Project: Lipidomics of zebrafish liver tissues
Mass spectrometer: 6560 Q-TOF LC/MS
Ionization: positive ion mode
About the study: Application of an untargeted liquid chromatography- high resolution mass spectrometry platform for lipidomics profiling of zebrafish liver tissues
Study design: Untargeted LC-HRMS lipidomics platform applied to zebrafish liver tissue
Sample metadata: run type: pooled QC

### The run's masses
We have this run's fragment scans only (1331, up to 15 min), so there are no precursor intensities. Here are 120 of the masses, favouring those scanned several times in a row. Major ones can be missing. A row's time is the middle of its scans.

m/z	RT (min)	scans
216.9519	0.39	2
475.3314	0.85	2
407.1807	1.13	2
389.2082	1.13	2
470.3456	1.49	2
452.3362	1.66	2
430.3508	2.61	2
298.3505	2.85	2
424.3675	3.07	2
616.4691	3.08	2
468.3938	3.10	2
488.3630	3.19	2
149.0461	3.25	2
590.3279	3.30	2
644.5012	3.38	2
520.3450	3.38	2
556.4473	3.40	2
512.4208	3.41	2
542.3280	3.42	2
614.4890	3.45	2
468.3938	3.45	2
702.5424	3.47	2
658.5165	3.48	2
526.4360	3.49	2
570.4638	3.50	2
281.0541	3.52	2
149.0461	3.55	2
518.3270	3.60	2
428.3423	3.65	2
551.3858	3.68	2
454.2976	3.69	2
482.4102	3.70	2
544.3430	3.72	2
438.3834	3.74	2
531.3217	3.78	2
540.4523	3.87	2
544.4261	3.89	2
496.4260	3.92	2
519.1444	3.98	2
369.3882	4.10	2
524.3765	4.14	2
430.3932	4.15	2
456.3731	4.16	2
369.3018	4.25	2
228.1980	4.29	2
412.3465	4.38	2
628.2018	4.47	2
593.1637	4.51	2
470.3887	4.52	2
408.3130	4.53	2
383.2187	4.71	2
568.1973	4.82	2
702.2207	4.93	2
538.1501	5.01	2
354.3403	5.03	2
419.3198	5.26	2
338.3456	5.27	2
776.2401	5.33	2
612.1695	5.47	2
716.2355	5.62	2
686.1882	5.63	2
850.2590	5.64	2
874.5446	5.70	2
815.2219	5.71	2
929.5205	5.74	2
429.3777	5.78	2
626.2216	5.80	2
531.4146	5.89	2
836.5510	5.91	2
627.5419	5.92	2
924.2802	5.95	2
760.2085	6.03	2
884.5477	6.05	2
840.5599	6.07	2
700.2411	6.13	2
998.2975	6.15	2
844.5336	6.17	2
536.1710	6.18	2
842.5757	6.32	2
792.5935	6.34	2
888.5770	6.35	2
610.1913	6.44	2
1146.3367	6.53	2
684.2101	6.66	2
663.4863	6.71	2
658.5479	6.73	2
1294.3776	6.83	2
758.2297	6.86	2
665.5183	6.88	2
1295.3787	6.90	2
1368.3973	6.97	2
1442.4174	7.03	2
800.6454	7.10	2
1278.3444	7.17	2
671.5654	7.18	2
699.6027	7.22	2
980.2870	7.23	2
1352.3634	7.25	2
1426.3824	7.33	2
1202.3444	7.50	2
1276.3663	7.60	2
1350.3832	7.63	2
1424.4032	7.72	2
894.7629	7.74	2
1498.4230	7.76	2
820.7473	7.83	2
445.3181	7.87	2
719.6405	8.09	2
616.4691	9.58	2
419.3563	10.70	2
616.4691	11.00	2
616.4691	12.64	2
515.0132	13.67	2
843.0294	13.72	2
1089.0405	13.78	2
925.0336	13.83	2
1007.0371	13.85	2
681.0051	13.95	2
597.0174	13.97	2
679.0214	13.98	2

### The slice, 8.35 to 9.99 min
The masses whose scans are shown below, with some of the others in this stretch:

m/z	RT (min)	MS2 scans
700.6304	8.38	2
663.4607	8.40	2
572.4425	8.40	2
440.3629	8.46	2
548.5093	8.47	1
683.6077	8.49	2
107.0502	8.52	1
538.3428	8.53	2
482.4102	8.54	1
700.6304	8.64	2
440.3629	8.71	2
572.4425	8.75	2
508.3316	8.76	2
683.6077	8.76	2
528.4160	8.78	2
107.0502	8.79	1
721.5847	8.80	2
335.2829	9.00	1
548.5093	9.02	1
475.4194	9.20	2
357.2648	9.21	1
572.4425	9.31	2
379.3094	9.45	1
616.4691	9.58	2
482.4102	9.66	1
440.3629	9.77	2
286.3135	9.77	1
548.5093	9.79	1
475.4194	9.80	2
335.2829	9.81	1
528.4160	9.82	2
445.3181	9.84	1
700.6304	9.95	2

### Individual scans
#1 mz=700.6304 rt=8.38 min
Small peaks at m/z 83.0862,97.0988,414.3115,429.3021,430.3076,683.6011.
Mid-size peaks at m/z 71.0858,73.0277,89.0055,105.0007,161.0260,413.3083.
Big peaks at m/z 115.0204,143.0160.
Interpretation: Best ion formula, uncertain: C42H86NO4S+.
Peak assignments:
71.0858: C5H11+
73.0277: C3H5O2+
89.0055: C3H5OS+
105.0007: C3H5O2S+
115.0204: C5H7OS+
143.0160: C6H7O2S+
161.0260: C6H9O3S+
683.6011: C42H83O4S+ loss of NH3

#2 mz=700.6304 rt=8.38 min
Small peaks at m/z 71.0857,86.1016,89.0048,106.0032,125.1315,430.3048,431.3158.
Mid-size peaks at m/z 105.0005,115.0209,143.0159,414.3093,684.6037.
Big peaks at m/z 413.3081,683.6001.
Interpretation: Best ion formula, uncertain: C42H86NO4S+.
Peak assignments:
71.0857: C5H11+
89.0048: C3H5OS+
105.0005: C3H5O2S+
115.0209: C5H7OS+
125.1315: C9H17+
143.0159: C6H7O2S+
431.3158: C24H47O4S+
683.6001: C42H83O4S+ loss of NH3
Chance of each structure for C42H82O4S [M+NH4]+:
octadecyl 3-(3-octadecoxy-3-oxopropyl)sulfanylpropanoate, CCCCCCCCCCCCCCCCCCOC(=O)CCSCCC(=O)OCCCCCCCCCCCCCCCCCC, p=0.44
not listed, p=0.56

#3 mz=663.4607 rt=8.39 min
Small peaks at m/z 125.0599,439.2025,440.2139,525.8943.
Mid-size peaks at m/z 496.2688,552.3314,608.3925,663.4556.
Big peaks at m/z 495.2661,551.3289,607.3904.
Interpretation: [M+H]+ of C42H63O4P, probably Tris(2,4-di-tert-butylphenyl)phosphate, CC(C)(C)c1ccc(OP(=O)(Oc2ccc(C(C)(C)C)cc2C(C)(C)C)Oc2ccc(C(C)(C)C)cc2C(C)(C)C)c(C(C)(C)C)c1. Class: Organic phosphoric acids and derivatives.
Peak assignments:
439.2025: C26H32O4P+
495.2661: C30H40O4P+ loss of C12H24
551.3289: C34H48O4P+ loss of C8H16
607.3904: C38H56O4P+ loss of C4H8
663.4556: C42H64O4P+ (precursor)
Chance of each structure for C42H63O4P [M+H]+:
Tris(2,4-di-tert-butylphenyl)phosphate, CC(C)(C)c1ccc(OP(=O)(Oc2ccc(C(C)(C)C)cc2C(C)(C)C)Oc2ccc(C(C)(C)C)cc2C(C)(C)C)c(C(C)(C)C)c1, p=0.82
not listed, p=0.18

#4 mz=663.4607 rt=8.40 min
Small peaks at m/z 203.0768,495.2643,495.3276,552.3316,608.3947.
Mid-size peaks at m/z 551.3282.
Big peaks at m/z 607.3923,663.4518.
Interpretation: Likely Tris(2,4-di-tert-butylphenyl)phosphate, CC(C)(C)c1ccc(OP(=O)(Oc2ccc(C(C)(C)C)cc2C(C)(C)C)Oc2ccc(C(C)(C)C)cc2C(C)(C)C)c(C(C)(C)C)c1 or a close isomer (C42H63O4P, [M+H]+). Class: Organic phosphoric acids and derivatives.
Peak assignments:
495.2643: C30H40O4P+ loss of C12H24
551.3282: C34H48O4P+ loss of C8H16
607.3923: C38H56O4P+ loss of C4H8
663.4518: C42H64O4P+ (precursor)
Chance of each structure for C42H63O4P [M+H]+:
Tris(2,4-di-tert-butylphenyl)phosphate, CC(C)(C)c1ccc(OP(=O)(Oc2ccc(C(C)(C)C)cc2C(C)(C)C)Oc2ccc(C(C)(C)C)cc2C(C)(C)C)c(C(C)(C)C)c1, p=0.38
not listed, p=0.62

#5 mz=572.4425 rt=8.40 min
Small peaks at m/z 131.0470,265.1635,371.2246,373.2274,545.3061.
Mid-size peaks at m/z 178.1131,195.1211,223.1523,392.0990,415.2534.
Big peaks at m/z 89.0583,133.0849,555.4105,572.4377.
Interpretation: Ion formula C28H62NO10+; adduct and structure open. Class: Organooxygen compounds. A better scan would help confirm this.
Peak assignments:
133.0849: C6H13O3+
223.1523: C10H23O5+
265.1635: C12H25O6+
371.2246: C16H35O9+
415.2534: C18H39O10+ loss of C10H23N
555.4105: C28H59O10+ loss of NH3
572.4377: C28H62NO10+ (precursor)

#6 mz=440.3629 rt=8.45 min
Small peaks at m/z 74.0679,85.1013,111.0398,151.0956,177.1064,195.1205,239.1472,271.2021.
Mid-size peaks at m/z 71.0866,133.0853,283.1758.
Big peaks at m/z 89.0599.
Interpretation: [M+NH4]+ of C22H46O7; a weak lead is CCCCCCCCCCOCCOCCOCCOCCOCCOCCO or something close to it. Class: Organooxygen compounds.
Peak assignments:
85.1013: C6H13+
89.0599: C4H9O2+
133.0853: C6H13O3+
151.0956: C6H15O4+
239.1472: C10H23O6+
283.1758: C12H27O7+ loss of C10H23N

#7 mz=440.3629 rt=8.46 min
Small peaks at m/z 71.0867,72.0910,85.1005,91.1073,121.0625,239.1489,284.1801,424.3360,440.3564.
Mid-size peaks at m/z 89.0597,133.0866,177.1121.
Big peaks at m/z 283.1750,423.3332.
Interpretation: [M+NH4]+ of C22H46O7; a weak lead is CCCCCCCCCCOCCOCCOCCOCCOCCOCCO or something close to it. Class: Organooxygen compounds.
Peak assignments:
85.1005: C6H13+
89.0597: C4H9O2+
133.0866: C6H13O3+
177.1121: C8H17O4+
283.1750: C12H27O7+ loss of C10H23N
423.3332: C22H47O7+ loss of NH3
440.3564: C22H50NO7+ (precursor)
Chance of each structure for C22H46O7 [M+NH4]+:
CCCCCCCCCCOCCOCCOCCOCCOCCOCCO, p=0.42
CCCCCCCCC(C)OCCOCCOCCOCCOCCOCCO (in silico), p=0.05
CCCCCC(CCC)COCCOCCOCCOCCOCCOCCO, p=0.05
not listed, p=0.48

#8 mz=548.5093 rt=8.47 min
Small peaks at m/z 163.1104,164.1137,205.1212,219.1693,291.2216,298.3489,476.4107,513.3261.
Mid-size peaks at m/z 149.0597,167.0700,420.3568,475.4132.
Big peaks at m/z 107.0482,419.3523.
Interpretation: Likely Irganox 1076, CCCCCCCCCCCCCCCCCCOC(=O)CCc1cc(C(C)(C)C)c(O)c(C(C)(C)C)c1 or a close isomer (C35H62O3, [M+NH4]+). Class: Fatty Acyls.
Peak assignments:
107.0482: C7H7O+
149.0597: C9H9O2+
167.0700: C9H11O3+
205.1212: C13H17O2+
419.3523: C27H47O3+ loss of C8H19N
475.4132: C31H55O3+ loss of C4H11N
476.4107: C30H54NO3+ loss of C5H12

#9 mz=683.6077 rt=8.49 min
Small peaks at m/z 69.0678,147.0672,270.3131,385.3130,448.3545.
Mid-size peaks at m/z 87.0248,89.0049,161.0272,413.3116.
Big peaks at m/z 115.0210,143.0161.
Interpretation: C42H83O4S+; most likely C42H82O4S as [M+H]+. No structure assigned.
Peak assignments:
89.0049: C3H5OS+
115.0210: C5H7OS+
143.0161: C6H7O2S+
161.0272: C6H9O3S+
385.3130: C23H45O2S+
Chance of each structure for C42H82O4S [M+H]+:
octadecyl 3-(3-octadecoxy-3-oxopropyl)sulfanylpropanoate, CCCCCCCCCCCCCCCCCCOC(=O)CCSCCC(=O)OCCCCCCCCCCCCCCCCCC, p=0.45
CC(C)CCCCCCCCCCCCCCCOC(=O)CCSCCC(=O)OCCCCCCCCCCCCCCCC(C)C, p=0.04
not listed, p=0.51

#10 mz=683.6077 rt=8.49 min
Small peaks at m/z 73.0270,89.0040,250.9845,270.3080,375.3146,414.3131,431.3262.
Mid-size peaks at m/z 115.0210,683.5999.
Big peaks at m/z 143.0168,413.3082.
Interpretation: [M+H]+ of C42H82O4S; a weak lead is octadecyl 3-(3-octadecoxy-3-oxopropyl)sulfanylpropanoate, CCCCCCCCCCCCCCCCCCOC(=O)CCSCCC(=O)OCCCCCCCCCCCCCCCCCC or something close to it.
Peak assignments:
115.0210: C5H7OS+
143.0168: C6H7O2S+
413.3082: C24H45O3S+
683.5999: C42H83O4S+ (precursor)

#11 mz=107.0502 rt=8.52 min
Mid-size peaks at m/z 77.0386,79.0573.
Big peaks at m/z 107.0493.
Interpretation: Ion formula C7H7O+; adduct and structure open. A better scan would help confirm this.

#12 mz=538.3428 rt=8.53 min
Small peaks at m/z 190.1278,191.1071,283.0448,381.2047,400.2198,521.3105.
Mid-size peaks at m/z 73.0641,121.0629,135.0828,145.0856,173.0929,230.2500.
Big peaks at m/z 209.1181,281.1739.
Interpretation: C29H48NO8+; most likely C29H44O8 as [M+NH4]+. No structure assigned. Class: Benzene and substituted derivatives.
Peak assignments:
73.0641: C4H9O+
145.0856: C7H13O3+
191.1071: C12H15O2+
209.1181: C12H17O3+
281.1739: C16H25O4+
283.0448: C12H11O8+
521.3105: C29H45O8+ loss of NH3
Chance of each structure for C29H44O8 [M+NH4]+:
COCC(C)OCC(O)COc1ccc(C(C)(C)c2ccc(OCC(O)COC(C)COC)cc2)cc1 (in silico), p=0.20
not listed, p=0.80

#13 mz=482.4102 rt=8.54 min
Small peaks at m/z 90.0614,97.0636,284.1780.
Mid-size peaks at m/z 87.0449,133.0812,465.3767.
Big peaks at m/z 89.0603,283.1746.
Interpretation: C25H56NO7+; most likely C25H52O7 as [M+NH4]+. No structure assigned. Class: Organooxygen compounds.
Peak assignments:
87.0449: C4H7O2+
97.0636: C6H9O+
283.1746: C12H27O7+ loss of C13H29N
465.3767: C25H53O7+ loss of NH3
Chance of each structure for C25H52O7 [M+NH4]+:
CCCCCCCCCCCCCOCCOCCOCCOCCOCCOCCO, p=0.19
CCCCCCCCCCCC(C)OCCOCCOCCOCCOCCOCCO (in silico), p=0.10
not listed, p=0.71

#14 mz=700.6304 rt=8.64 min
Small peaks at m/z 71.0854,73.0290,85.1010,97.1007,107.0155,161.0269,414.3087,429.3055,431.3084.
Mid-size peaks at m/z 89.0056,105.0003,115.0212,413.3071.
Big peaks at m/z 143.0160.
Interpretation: Best ion formula, uncertain: C42H86NO4S+.
Peak assignments:
71.0854: C5H11+
73.0290: C3H5O2+
85.1010: C6H13+
89.0056: C3H5OS+
97.1007: C7H13+
105.0003: C3H5O2S+
107.0155: C3H7O2S+
115.0212: C5H7OS+
143.0160: C6H7O2S+
161.0269: C6H9O3S+

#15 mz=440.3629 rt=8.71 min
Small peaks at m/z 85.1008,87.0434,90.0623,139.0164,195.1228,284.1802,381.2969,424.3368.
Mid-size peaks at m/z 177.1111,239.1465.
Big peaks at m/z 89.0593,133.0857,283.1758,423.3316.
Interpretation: [M+NH4]+ of C22H46O7; a weak lead is CCCCCCCCCCOCCOCCOCCOCCOCCOCCO or something close to it. Class: Organooxygen compounds.
Peak assignments:
85.1008: C6H13+
87.0434: C4H7O2+
89.0593: C4H9O2+
133.0857: C6H13O3+
177.1111: C8H17O4+
195.1228: C8H19O5+
283.1758: C12H27O7+ loss of C10H23N
423.3316: C22H47O7+ loss of NH3
Chance of each structure for C22H46O7 [M+NH4]+:
CCCCCCCCCCOCCOCCOCCOCCOCCOCCO, p=0.42
CCCCCCCCC(C)OCCOCCOCCOCCOCCOCCO (in silico), p=0.05
CCCCCC(CCC)COCCOCCOCCOCCOCCOCCO, p=0.05
not listed, p=0.48

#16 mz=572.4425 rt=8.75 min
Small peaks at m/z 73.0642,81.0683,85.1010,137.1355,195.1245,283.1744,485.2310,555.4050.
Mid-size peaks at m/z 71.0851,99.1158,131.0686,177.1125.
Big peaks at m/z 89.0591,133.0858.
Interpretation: C28H62NO10+; most likely C28H58O10 as [M+NH4]+. No structure assigned. Class: Organooxygen compounds.
Peak assignments:
71.0851: C5H11+
73.0642: C4H9O+
85.1010: C6H13+
89.0591: C4H9O2+
99.1158: C7H15+
133.0858: C6H13O3+
177.1125: C8H17O4+
283.1744: C12H27O7+
Chance of each structure for C28H58O10 [M+NH4]+:
CCCCCCCCCCOCCOCCOCCOCCOCCOCCOCCOCCOCCO, p=0.07
CCCCCCC(CCC)OCCOCCOCCOCCOCCOCCOCCOCCOCCO, p=0.05
CCCCCCCCC(C)OCCOCCOCCOCCOCCOCCOCCOCCOCCO (in silico), p=0.04
not listed, p=0.84

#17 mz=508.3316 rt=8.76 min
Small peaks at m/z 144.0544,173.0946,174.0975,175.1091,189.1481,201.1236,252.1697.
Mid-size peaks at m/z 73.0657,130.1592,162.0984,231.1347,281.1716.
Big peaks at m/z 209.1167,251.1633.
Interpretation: C28H46NO7+; most likely C28H42O7 as [M+NH4]+. No structure assigned. Class: Benzene and substituted derivatives.
Peak assignments:
73.0657: C4H9O+
189.1481: C10H21O3+
209.1167: C12H17O3+
251.1633: C15H23O3+

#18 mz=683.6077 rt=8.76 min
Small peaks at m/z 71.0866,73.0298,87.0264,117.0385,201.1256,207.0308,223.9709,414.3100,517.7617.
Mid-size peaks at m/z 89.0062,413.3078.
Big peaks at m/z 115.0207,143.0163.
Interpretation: C42H83O4S+; most likely C42H82O4S as [M+H]+. No structure assigned.
Peak assignments:
87.0264: C4H7S+
89.0062: C3H5OS+
115.0207: C5H7OS+
143.0163: C6H7O2S+
413.3078: C24H45O3S+
Chance of each structure for C42H82O4S [M+H]+:
octadecyl 3-(3-octadecoxy-3-oxopropyl)sulfanylpropanoate, CCCCCCCCCCCCCCCCCCOC(=O)CCSCCC(=O)OCCCCCCCCCCCCCCCCCC, p=0.45
CC(C)CCCCCCCCCCCCCCCOC(=O)CCSCCC(=O)OCCCCCCCCCCCCCCCC(C)C, p=0.04
not listed, p=0.51

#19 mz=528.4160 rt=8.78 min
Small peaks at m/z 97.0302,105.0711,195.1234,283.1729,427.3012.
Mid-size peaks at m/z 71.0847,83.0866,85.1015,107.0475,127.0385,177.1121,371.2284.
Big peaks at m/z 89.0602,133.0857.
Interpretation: C26H58NO9+; most likely C26H54O9 as [M+NH4]+. No structure assigned. Class: Organooxygen compounds.
Peak assignments:
71.0847: C5H11+
85.1015: C6H13+
89.0602: C4H9O2+
127.0385: C6H7O3+
133.0857: C6H13O3+
177.1121: C8H17O4+
195.1234: C8H19O5+
283.1729: C12H27O7+
371.2284: C16H35O9+ loss of C10H23N
Chance of each structure for C26H54O9 [M+NH4]+:
CCCCCCCCCCOCCOCCOCCOCCOCCOCCOCCOCCO, p=0.13
CCCCCCCCC(C)OCCOCCOCCOCCOCCOCCOCCOCCO (in silico), p=0.07
CCCCCCC(CCC)OCCOCCOCCOCCOCCOCCOCCOCCO, p=0.05
not listed, p=0.75

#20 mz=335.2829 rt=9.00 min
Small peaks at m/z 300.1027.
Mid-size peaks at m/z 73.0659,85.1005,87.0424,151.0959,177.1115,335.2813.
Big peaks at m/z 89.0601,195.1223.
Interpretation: C18H39O5+; most likely C18H38O5 as [M+H]+. No structure assigned. Class: Organooxygen compounds.
Peak assignments:
85.1005: C6H13+
151.0959: C6H15O4+ loss of C12H24O
195.1223: C8H19O5+ loss of C10H20
335.2813: C18H39O5+ (precursor)
Chance of each structure for C18H38O5 [M+H]+:
2-[2-[2-(2-decan-2-yloxyethoxy)ethoxy]ethoxy]ethanol, CCCCCCCCC(C)OCCOCCOCCOCCO, p=0.09
2-[2-[2-(2-decoxyethoxy)ethoxy]ethoxy]ethanol, CCCCCCCCCCOCCOCCOCCOCCO, p=0.09
not listed, p=0.82

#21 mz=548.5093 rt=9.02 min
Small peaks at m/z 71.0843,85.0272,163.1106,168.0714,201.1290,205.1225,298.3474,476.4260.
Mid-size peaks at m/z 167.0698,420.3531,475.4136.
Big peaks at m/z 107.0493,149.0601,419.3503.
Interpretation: Likely Irganox 1076, CCCCCCCCCCCCCCCCCCOC(=O)CCc1cc(C(C)(C)C)c(O)c(C(C)(C)C)c1 or a close isomer (C35H62O3, [M+NH4]+). Class: Fatty Acyls.
Peak assignments:
107.0493: C7H7O+
149.0601: C9H9O2+
163.1106: C11H15O+
167.0698: C9H11O3+
298.3474: C20H44N+
419.3503: C27H47O3+ loss of C8H19N
475.4136: C31H55O3+ loss of C4H11N

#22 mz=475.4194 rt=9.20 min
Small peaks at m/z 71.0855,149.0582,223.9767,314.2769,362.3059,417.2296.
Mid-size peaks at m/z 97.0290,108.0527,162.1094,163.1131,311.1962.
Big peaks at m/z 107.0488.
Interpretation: [M+H]+ of C31H54O3; a weak lead is octadecyl 3-(3-tert-butyl-4-hydroxyphenyl)propanoate, CCCCCCCCCCCCCCCCCCOC(=O)CCc1ccc(O)c(C(C)(C)C)c1 or something close to it. Class: Fatty Acyls. A better scan would help confirm this.
Peak assignments:
71.0855: C5H11+
97.0290: C5H5O2+
107.0488: C7H7O+

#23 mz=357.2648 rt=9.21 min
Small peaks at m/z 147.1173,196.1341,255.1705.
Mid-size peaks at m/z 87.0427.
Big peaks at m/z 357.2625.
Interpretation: Ion formula C18H38NaO5+; adduct and structure open. Another ion of the same compound would help confirm this.

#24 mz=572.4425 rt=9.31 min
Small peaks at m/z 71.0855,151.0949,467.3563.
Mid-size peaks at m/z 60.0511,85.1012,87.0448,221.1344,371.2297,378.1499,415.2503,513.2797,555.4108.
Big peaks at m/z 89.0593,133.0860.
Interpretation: C28H62NO10+; most likely C28H58O10 as [M+NH4]+. No structure assigned. Class: Organooxygen compounds.
Peak assignments:
71.0855: C5H11+
85.1012: C6H13+
87.0448: C4H7O2+
89.0593: C4H9O2+
133.0860: C6H13O3+
467.3563: C24H51O8+ loss of C4H11NO2
555.4108: C28H59O10+ loss of NH3
Chance of each structure for C28H58O10 [M+NH4]+:
CCCCCCCCCCOCCOCCOCCOCCOCCOCCOCCOCCOCCO, p=0.07
CCCCCCC(CCC)OCCOCCOCCOCCOCCOCCOCCOCCOCCO, p=0.05
CCCCCCCCC(C)OCCOCCOCCOCCOCCOCCOCCOCCOCCO (in silico), p=0.04
not listed, p=0.84

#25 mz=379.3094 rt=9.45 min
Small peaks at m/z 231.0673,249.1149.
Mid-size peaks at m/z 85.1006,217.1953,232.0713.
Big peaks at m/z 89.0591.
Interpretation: [M+H]+ of C20H42O6; a weak lead is 2-[2-[2-[2-(2-decoxyethoxy)ethoxy]ethoxy]ethoxy]ethanol, CCCCCCCCCCOCCOCCOCCOCCOCCO or something close to it. Class: Organooxygen compounds.
Peak assignments:
85.1006: C6H13+
89.0591: C4H9O2+

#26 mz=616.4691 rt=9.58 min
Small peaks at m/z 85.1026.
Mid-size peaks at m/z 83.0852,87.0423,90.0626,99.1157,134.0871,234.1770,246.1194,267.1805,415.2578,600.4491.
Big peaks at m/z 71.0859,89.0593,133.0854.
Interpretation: C30H66NO11+; most likely C30H62O11 as [M+NH4]+. No structure assigned.
Peak assignments:
71.0859: C5H11+
83.0852: C6H11+
89.0593: C4H9O2+
99.1157: C7H15+
133.0854: C6H13O3+
267.1805: C12H27O6+
Chance of each structure for C30H62O11 [M+NH4]+:
CCCCCCCCCCOCCOCCOCCOCCOCCOCCOCCOCCOCCOCCO, p=0.29
not listed, p=0.71

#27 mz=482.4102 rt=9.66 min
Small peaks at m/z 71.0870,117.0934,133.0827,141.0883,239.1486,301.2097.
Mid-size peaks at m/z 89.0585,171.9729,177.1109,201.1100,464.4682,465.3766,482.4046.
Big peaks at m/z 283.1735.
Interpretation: C25H56NO7+; most likely C25H52O7 as [M+NH4]+. No structure assigned. Class: Organooxygen compounds. A better scan would help confirm this.
Peak assignments:
239.1486: C10H23O6+
283.1735: C12H27O7+ loss of C13H29N
465.3766: C25H53O7+ loss of NH3
482.4046: C25H56NO7+ (precursor)
Chance of each structure for C25H52O7 [M+NH4]+:
CCCCCCCCCCCCCOCCOCCOCCOCCOCCOCCO, p=0.22
CCCCCCCCCCCC(C)OCCOCCOCCOCCOCCOCCO (in silico), p=0.06
not listed, p=0.72

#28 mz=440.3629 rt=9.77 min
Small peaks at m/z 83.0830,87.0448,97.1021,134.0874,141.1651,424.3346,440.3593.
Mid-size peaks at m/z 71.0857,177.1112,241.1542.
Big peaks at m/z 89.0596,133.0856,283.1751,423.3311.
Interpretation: [M+NH4]+ of C22H46O7; a weak lead is CCCCCCCCCCOCCOCCOCCOCCOCCOCCO or something close to it. Class: Organooxygen compounds.
Peak assignments:
71.0857: C5H11+
87.0448: C4H7O2+
89.0596: C4H9O2+
97.1021: C7H13+
133.0856: C6H13O3+
177.1112: C8H17O4+
283.1751: C12H27O7+ loss of C10H23N
423.3311: C22H47O7+ loss of NH3
440.3593: C22H50NO7+ (precursor)
Chance of each structure for C22H46O7 [M+NH4]+:
CCCCCCCCCCOCCOCCOCCOCCOCCOCCO, p=0.42
CCCCCCCCC(C)OCCOCCOCCOCCOCCOCCO (in silico), p=0.05
CCCCCC(CCC)COCCOCCOCCOCCOCCOCCO, p=0.05
not listed, p=0.48

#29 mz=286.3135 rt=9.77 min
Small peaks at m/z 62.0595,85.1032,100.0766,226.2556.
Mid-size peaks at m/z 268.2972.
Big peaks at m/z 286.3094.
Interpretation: C18H40NO+; most likely C18H39NO as [M+H]+. No structure assigned.

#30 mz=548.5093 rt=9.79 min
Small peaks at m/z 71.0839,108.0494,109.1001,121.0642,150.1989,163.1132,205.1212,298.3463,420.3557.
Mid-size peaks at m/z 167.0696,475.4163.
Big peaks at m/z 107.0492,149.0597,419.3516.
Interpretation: Likely Irganox 1076, CCCCCCCCCCCCCCCCCCOC(=O)CCc1cc(C(C)(C)C)c(O)c(C(C)(C)C)c1 or a close isomer (C35H62O3, [M+NH4]+). Class: Fatty Acyls.
Peak assignments:
107.0492: C7H7O+
149.0597: C9H9O2+
167.0696: C9H11O3+
298.3463: C20H44N+
419.3516: C27H47O3+ loss of C8H19N
475.4163: C31H55O3+ loss of C4H11N

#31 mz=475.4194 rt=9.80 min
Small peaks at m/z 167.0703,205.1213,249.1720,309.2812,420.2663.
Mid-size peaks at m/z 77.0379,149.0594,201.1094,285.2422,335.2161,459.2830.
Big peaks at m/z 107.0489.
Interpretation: [M+H]+ of C31H54O3; a weak lead is octadecyl 3-(3-tert-butyl-4-hydroxyphenyl)propanoate, CCCCCCCCCCCCCCCCCCOC(=O)CCc1ccc(O)c(C(C)(C)C)c1 or something close to it. Class: Fatty Acyls. A better scan would help confirm this.
Peak assignments:
77.0379: C6H5+
107.0489: C7H7O+
149.0594: C9H9O2+
167.0703: C9H11O3+
285.2422: C17H33O3+ loss of C14H22
Chance of each structure for C31H54O3 [M+H]+:
octadecyl 3-(3-tert-butyl-4-hydroxyphenyl)propanoate, CCCCCCCCCCCCCCCCCCOC(=O)CCc1ccc(O)c(C(C)(C)C)c1, p=0.31
tetradecyl 3-(3,5-ditert-butyl-4-hydroxyphenyl)propanoate, CCCCCCCCCCCCCCOC(=O)CCc1cc(C(C)(C)C)c(O)c(C(C)(C)C)c1, p=0.04
not listed, p=0.65

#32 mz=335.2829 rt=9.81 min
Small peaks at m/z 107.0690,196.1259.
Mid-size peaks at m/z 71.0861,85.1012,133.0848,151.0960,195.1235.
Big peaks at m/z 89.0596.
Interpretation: C18H39O5+; most likely C18H38O5 as [M+H]+. No structure assigned. Class: Organooxygen compounds.
Peak assignments:
71.0861: C5H11+
85.1012: C6H13+
151.0960: C6H15O4+ loss of C12H24O
195.1235: C8H19O5+ loss of C10H20
Chance of each structure for C18H38O5 [M+H]+:
2-[2-[2-(2-decoxyethoxy)ethoxy]ethoxy]ethanol, CCCCCCCCCCOCCOCCOCCOCCO, p=0.26
2-[2-[2-[2-(8-methylnonoxy)ethoxy]ethoxy]ethoxy]ethanol, CC(C)CCCCCCCOCCOCCOCCOCCO, p=0.04
2-[2-[2-[2-(3-methylnonoxy)ethoxy]ethoxy]ethoxy]ethanol, CCCCCCC(C)CCOCCOCCOCCOCCO, p=0.03
not listed, p=0.67

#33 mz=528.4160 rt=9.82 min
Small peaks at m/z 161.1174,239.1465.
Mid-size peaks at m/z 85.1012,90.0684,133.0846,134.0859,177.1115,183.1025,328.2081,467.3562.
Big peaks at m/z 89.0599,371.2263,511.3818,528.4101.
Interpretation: [M+NH4]+ of C26H54O9; a weak lead is CCCCCCCCCCOCCOCCOCCOCCOCCOCCOCCOCCO or something close to it. Class: Organooxygen compounds.
Peak assignments:
85.1012: C6H13+
89.0599: C4H9O2+
161.1174: C8H17O3+
177.1115: C8H17O4+
183.1025: C10H15O3+
371.2263: C16H35O9+ loss of C10H23N
467.3562: C24H51O8+ loss of C2H7NO
511.3818: C26H55O9+ loss of NH3
528.4101: C26H58NO9+ (precursor)

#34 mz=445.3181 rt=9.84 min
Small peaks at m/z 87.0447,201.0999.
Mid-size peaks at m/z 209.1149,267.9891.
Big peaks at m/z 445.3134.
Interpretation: C22H46NaO7+; most likely C22H46O7 as [M+Na]+. No structure assigned. Another ion of the same compound would help confirm this.
Peak assignments:
87.0447: C4H7O2+
445.3134: C22H46NaO7+ (precursor)

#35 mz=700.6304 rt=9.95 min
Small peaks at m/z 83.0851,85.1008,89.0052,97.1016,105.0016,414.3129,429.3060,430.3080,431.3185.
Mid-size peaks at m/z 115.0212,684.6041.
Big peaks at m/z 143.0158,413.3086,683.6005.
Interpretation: Best ion formula, uncertain: C42H86NO4S+.
Peak assignments:
83.0851: C6H11+
89.0052: C3H5OS+
97.1016: C7H13+
115.0212: C5H7OS+
143.0158: C6H7O2S+
683.6005: C42H83O4S+ loss of NH3
Chance of each structure for C42H82O4S [M+NH4]+:
octadecyl 3-(3-octadecoxy-3-oxopropyl)sulfanylpropanoate, CCCCCCCCCCCCCCCCCCOC(=O)CCSCCC(=O)OCCCCCCCCCCCCCCCCCC, p=0.44
not listed, p=0.56

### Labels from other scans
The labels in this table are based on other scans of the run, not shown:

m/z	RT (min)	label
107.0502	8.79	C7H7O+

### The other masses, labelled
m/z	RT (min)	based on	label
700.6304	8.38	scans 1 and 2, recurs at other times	tentatively C42H86NO4S+ (perhaps background, or a peak's tail)
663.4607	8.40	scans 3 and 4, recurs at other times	likely Tris(2,4-di-tert-butylphenyl)phosphate, C42H63O4P [M+H]+, usually a lab contaminant (perhaps background, or a peak's tail)
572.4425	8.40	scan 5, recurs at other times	probably C28H62NO10+ (perhaps background, or a peak's tail)
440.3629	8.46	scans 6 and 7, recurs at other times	tentatively CCCCCCCCCCOCCOCCOCCOCCOCCOCCO or an isomer, C22H46O7 [M+NH4]+, usually a lab contaminant (perhaps background, or a peak's tail)
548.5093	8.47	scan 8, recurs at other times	likely Irganox 1076 or an isomer, C35H62O3 [M+NH4]+, usually a lab contaminant (perhaps background, or a peak's tail)
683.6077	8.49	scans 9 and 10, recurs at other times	tentatively octadecyl 3-(3-octadecoxy-3-oxopropyl)sulfanylpropanoate or an isomer, C42H82O4S [M+H]+, usually a lab contaminant (perhaps background, or a peak's tail)
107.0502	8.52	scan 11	probably C7H7O+
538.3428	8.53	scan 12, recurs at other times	probably C29H44O8 [M+NH4]+ (perhaps background, or a peak's tail)
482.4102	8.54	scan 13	probably C25H52O7 [M+NH4]+
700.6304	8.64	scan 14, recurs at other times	tentatively C42H86NO4S+ (perhaps background, or a peak's tail)
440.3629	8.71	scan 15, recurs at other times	tentatively CCCCCCCCCCOCCOCCOCCOCCOCCOCCO or an isomer, C22H46O7 [M+NH4]+, usually a lab contaminant (perhaps background, or a peak's tail)
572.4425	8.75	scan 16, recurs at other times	probably C28H58O10 [M+NH4]+ (perhaps background, or a peak's tail)
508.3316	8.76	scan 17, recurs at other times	probably C28H42O7 [M+NH4]+ (perhaps background, or a peak's tail)
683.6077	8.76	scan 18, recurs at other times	probably C42H82O4S [M+H]+ (perhaps background, or a peak's tail)
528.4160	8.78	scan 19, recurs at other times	probably C26H54O9 [M+NH4]+ (perhaps background, or a peak's tail)
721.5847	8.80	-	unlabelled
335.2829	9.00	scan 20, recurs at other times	probably C18H38O5 [M+H]+ (perhaps background, or a peak's tail)
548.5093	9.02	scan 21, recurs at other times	likely Irganox 1076 or an isomer, C35H62O3 [M+NH4]+, usually a lab contaminant (perhaps background, or a peak's tail)
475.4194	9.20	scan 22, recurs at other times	tentatively octadecyl 3-(3-tert-butyl-4-hydroxyphenyl)propanoate or an isomer, C31H54O3 [M+H]+, usually a lab contaminant (perhaps background, or a peak's tail)
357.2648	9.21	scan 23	probably C18H38NaO5+
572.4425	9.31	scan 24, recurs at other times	probably C28H58O10 [M+NH4]+ (perhaps background, or a peak's tail)
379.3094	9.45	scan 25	tentatively 2-[2-[2-[2-(2-decoxyethoxy)ethoxy]ethoxy]ethoxy]ethanol or an isomer, C20H42O6 [M+H]+, usually a lab contaminant
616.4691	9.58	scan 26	probably C30H62O11 [M+NH4]+
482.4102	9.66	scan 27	probably C25H52O7 [M+NH4]+
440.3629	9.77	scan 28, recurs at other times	tentatively CCCCCCCCCCOCCOCCOCCOCCOCCOCCO or an isomer, C22H46O7 [M+NH4]+, usually a lab contaminant (perhaps background, or a peak's tail)
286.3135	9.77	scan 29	probably C18H39NO [M+H]+
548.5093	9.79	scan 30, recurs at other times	likely Irganox 1076 or an isomer, C35H62O3 [M+NH4]+, usually a lab contaminant (perhaps background, or a peak's tail)
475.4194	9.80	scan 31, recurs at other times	tentatively octadecyl 3-(3-tert-butyl-4-hydroxyphenyl)propanoate or an isomer, C31H54O3 [M+H]+, usually a lab contaminant (perhaps background, or a peak's tail)
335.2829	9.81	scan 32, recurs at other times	probably C18H38O5 [M+H]+ (perhaps background, or a peak's tail)
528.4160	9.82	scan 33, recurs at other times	tentatively CCCCCCCCCCOCCOCCOCCOCCOCCOCCOCCOCCO or an isomer, C26H54O9 [M+NH4]+, usually a lab contaminant (perhaps background, or a peak's tail)
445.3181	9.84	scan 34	probably C22H46O7 [M+Na]+
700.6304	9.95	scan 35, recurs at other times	tentatively C42H86NO4S+ (perhaps background, or a peak's tail)